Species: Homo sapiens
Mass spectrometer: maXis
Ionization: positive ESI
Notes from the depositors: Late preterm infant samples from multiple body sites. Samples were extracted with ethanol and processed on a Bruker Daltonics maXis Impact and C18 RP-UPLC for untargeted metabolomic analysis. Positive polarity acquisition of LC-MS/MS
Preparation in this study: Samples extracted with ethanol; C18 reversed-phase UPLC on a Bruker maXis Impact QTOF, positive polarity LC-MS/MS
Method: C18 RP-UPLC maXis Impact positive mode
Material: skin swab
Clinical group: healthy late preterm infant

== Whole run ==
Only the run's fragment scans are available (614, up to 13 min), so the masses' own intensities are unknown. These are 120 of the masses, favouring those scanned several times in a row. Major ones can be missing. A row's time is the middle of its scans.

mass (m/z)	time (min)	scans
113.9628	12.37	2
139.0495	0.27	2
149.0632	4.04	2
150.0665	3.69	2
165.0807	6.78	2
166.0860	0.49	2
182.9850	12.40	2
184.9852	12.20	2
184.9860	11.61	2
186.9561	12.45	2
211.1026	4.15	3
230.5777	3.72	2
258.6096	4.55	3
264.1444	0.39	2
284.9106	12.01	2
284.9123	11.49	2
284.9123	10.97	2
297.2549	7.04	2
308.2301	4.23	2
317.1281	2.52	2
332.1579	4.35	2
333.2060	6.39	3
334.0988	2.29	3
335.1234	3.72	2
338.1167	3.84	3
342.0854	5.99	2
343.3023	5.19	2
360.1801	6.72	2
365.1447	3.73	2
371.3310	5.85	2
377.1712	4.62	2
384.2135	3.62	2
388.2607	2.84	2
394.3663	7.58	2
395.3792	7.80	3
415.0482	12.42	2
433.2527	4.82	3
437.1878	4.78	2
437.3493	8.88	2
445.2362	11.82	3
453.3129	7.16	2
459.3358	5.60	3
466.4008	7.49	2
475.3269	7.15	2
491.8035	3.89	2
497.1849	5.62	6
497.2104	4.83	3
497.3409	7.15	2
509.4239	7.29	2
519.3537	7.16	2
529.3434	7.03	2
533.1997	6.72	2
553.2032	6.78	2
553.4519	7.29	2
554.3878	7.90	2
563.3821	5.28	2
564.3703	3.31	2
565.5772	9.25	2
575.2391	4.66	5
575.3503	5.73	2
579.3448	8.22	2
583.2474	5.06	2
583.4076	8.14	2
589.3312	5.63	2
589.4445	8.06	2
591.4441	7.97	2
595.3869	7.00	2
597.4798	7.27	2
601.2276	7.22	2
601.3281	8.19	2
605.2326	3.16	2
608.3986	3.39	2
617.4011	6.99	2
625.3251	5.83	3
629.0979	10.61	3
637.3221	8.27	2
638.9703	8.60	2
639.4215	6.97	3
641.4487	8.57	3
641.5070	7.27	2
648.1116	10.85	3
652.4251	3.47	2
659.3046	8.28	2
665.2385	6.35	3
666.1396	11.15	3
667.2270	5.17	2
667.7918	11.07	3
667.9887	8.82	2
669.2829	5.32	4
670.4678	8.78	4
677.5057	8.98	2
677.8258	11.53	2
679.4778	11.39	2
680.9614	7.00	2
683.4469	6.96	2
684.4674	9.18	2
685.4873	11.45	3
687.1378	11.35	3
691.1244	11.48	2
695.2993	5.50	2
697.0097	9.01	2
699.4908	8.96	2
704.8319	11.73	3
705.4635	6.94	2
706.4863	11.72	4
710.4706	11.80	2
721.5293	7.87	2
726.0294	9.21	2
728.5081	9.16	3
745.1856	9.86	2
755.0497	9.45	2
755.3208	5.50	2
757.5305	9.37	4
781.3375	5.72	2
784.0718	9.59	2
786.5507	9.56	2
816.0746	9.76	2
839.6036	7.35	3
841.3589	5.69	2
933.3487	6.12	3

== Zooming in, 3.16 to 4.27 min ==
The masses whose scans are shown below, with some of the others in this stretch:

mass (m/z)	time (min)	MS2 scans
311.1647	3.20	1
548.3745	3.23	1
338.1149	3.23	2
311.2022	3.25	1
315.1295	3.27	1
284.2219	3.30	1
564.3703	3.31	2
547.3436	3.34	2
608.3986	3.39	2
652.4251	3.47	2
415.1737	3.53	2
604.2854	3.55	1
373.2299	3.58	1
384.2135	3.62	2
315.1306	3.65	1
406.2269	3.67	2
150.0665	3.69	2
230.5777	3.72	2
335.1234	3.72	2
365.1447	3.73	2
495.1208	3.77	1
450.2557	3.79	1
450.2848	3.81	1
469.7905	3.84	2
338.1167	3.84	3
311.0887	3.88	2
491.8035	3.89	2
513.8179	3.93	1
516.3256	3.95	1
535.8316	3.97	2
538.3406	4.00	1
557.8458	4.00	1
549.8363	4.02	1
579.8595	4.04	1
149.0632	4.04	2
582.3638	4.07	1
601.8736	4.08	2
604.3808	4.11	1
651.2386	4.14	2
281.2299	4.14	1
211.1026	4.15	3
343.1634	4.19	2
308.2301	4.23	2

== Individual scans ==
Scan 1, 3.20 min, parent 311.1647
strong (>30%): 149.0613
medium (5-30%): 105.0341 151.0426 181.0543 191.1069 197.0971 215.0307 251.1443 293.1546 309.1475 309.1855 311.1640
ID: Formula candidates: C14H24N4O2P+ 0.21. Precursor loses H2O to 293.1546, C2H4O2 to 251.1443.

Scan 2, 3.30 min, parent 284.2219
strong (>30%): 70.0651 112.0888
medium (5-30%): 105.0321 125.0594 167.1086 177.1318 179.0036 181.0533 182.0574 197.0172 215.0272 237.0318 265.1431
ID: Likely formula C16H29NO3 ([M+H]+, ion C16H30NO3+).
Structure candidates for C16H29NO3 [M+H]+, most likely first: 1-undecanoylpyrrolidine-2-carboxylic acid, CCCCCCCCCCC(=O)N1CCCC1C(=O)O (in silico), p=12%; other, p=88%
Fragment ions: 70.0651 C4H8N+; 105.0321 C7H5O+; 125.0594 C7H9O2+; 167.1086 C10H15O2+

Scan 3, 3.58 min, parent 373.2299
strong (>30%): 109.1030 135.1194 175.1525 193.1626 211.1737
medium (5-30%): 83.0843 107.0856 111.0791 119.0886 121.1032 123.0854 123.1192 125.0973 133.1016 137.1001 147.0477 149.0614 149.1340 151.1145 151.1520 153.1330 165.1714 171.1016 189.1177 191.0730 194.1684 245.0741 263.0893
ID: Fragments with one fitting formula: 149.1340 C11H17+, 121.1032 C9H13+, 109.1030 C8H13+, 83.0843 C6H11+.

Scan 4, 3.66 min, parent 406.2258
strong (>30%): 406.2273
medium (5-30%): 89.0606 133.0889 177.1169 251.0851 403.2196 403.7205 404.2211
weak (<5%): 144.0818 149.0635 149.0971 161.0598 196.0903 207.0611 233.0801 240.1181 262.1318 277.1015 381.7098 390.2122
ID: Best ion formula, uncertain: C22H32NO6+. The call may need more than this one scan.

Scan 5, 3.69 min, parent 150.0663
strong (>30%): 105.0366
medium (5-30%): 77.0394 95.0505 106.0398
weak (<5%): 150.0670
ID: Likely formula C7H7N3O ([M+H]+, ion C7H8N3O+). Some main peaks are unassigned, so the spectrum may be mixed.

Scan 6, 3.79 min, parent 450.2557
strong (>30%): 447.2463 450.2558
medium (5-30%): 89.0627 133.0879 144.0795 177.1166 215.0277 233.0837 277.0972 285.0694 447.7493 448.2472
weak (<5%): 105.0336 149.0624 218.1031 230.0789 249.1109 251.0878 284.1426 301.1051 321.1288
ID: Best ion formula, uncertain: C21H37N3NaO6+. Another ion of the same compound would help confirm this.

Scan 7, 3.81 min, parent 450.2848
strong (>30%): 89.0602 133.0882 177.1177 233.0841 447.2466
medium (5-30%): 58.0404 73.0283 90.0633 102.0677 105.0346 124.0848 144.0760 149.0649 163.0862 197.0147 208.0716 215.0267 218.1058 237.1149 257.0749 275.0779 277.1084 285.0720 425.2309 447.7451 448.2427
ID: Fragments with one fitting formula: 89.0602 C4H9O2+, 73.0283 C3H5O2+. Possible markers: 89.0602 (polyethylene glycol unit).

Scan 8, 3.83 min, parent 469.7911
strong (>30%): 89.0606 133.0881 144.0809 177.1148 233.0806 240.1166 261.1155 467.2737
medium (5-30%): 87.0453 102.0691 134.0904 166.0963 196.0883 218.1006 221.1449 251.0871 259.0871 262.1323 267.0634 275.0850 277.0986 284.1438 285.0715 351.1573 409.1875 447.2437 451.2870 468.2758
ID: Fragments with one fitting formula: 89.0606 C4H9O2+, 87.0453 C4H7O2+. Possible markers: 89.0606 (polyethylene glycol unit).

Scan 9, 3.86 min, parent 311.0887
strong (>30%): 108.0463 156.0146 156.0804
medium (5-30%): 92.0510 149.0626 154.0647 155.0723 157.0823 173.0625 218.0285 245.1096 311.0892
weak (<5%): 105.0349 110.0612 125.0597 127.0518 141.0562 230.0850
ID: Formula candidates: C14H19N2O2S2+ 0.25.

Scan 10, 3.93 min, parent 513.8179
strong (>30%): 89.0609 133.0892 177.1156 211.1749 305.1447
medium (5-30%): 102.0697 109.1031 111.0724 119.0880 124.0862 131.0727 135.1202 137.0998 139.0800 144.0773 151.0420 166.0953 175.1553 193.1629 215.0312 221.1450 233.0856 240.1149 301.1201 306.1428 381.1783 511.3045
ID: Fragments with one fitting formula: 109.1031 C8H13+, 89.0609 C4H9O2+. Possible markers: 89.0609 (polyethylene glycol unit).

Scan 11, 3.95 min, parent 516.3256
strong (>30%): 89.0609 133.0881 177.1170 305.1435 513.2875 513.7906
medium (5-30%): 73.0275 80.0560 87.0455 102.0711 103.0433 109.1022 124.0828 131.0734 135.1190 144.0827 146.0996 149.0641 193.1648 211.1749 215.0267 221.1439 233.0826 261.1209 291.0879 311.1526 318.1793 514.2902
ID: Fragments with one fitting formula: 109.1022 C8H13+, 89.0609 C4H9O2+, 87.0455 C4H7O2+, 73.0275 C3H5O2+. Possible markers: 89.0609 (polyethylene glycol unit).

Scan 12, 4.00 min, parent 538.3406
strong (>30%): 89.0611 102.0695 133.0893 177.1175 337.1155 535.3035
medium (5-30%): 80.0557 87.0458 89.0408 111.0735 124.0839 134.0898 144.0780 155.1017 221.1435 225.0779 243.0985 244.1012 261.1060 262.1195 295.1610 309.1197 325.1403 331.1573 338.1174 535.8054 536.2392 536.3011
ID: Fragments with one fitting formula: 89.0611 C4H9O2+, 87.0458 C4H7O2+. Possible markers: 89.0611 (polyethylene glycol unit).

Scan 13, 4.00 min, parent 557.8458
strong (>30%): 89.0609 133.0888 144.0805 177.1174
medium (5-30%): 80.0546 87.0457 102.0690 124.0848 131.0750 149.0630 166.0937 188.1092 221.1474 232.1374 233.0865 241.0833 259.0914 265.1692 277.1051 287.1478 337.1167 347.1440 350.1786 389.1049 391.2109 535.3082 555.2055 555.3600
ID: Fragments with one fitting formula: 89.0609 C4H9O2+, 87.0457 C4H7O2+. Possible markers: 89.0609 (polyethylene glycol unit).

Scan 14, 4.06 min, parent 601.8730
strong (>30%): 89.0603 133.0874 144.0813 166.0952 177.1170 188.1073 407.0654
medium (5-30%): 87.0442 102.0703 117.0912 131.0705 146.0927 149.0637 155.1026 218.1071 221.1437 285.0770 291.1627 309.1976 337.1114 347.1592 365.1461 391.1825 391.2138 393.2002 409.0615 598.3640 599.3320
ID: Fragments with one fitting formula: 89.0603 C4H9O2+, 87.0442 C4H7O2+. Possible markers: 89.0603 (polyethylene glycol unit).

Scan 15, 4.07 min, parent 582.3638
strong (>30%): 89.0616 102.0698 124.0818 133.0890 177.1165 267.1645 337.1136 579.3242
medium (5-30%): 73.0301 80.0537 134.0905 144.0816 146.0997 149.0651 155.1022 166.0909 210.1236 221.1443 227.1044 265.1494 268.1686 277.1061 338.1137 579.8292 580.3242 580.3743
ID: Best ion formula, uncertain: C38H48NO4+. Another ion of the same compound would help confirm this.
Fragment ions: 73.0301 C3H5O2+; 144.0816 C10H10N+; 227.1044 C15H15O2+; 268.1686 C18H22NO+

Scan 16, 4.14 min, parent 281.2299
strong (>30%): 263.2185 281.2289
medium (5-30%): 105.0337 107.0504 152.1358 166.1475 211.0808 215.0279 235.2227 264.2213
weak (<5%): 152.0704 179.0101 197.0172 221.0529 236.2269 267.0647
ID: Precursor loses H2O to 263.2185, CH2O2 to 235.2227.

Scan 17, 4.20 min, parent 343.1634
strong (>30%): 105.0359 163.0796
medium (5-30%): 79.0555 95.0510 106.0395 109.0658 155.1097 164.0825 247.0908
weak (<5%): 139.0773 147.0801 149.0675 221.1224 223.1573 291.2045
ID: Fragments with one fitting formula: 95.0510 C6H7O+, 79.0555 C6H7+.

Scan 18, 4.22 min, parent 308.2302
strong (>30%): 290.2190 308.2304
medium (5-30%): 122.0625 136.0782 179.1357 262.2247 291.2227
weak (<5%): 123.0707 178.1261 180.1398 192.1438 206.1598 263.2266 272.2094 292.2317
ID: Precursor loses H2O to 290.2190, CH2O2 to 262.2247.

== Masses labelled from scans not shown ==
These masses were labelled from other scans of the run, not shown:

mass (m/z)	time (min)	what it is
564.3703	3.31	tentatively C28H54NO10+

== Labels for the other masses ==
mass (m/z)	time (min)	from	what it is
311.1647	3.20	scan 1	unknown
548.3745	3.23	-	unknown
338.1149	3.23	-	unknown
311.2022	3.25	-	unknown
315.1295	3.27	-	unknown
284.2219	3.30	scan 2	probably C16H29NO3 [M+H]+
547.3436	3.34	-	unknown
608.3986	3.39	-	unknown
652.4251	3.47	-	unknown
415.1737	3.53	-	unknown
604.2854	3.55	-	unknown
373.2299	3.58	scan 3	unknown
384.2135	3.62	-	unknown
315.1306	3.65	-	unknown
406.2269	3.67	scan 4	tentatively C22H32NO6+
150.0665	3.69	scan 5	probably C7H7N3O [M+H]+ (the spectrum may be mixed)
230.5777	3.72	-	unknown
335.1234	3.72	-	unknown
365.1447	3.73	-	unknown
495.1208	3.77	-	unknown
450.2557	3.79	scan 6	tentatively C21H37N3NaO6+
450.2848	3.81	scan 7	unknown
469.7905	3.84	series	likely a PEG-type polymer or detergent, in a series 44.026 Da apart in neutral mass
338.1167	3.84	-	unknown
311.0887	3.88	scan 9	unknown
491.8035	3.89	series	likely a PEG-type polymer or detergent, in a series 44.026 Da apart in neutral mass
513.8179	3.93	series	likely a PEG-type polymer or detergent, in a series 44.026 Da apart in neutral mass
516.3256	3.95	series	likely a PEG-type polymer or detergent, in a series 44.026 Da apart in neutral mass
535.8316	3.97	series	likely a PEG-type polymer or detergent, in a series 44.026 Da apart in neutral mass
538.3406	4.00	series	likely a PEG-type polymer or detergent, in a series 44.026 Da apart in neutral mass
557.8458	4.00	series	likely a PEG-type polymer or detergent, in a series 44.026 Da apart in neutral mass
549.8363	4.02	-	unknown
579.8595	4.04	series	likely a PEG-type polymer or detergent, in a series 44.026 Da apart in neutral mass
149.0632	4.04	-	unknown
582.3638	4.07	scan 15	tentatively C38H48NO4+, in a PEG-type series, so probably a contaminant
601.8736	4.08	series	likely a PEG-type polymer or detergent, in a series 44.026 Da apart in neutral mass
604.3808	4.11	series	likely a PEG-type polymer or detergent, in a series 44.026 Da apart in neutral mass
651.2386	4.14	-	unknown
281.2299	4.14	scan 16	unknown
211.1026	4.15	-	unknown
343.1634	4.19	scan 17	unknown
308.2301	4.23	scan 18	unknown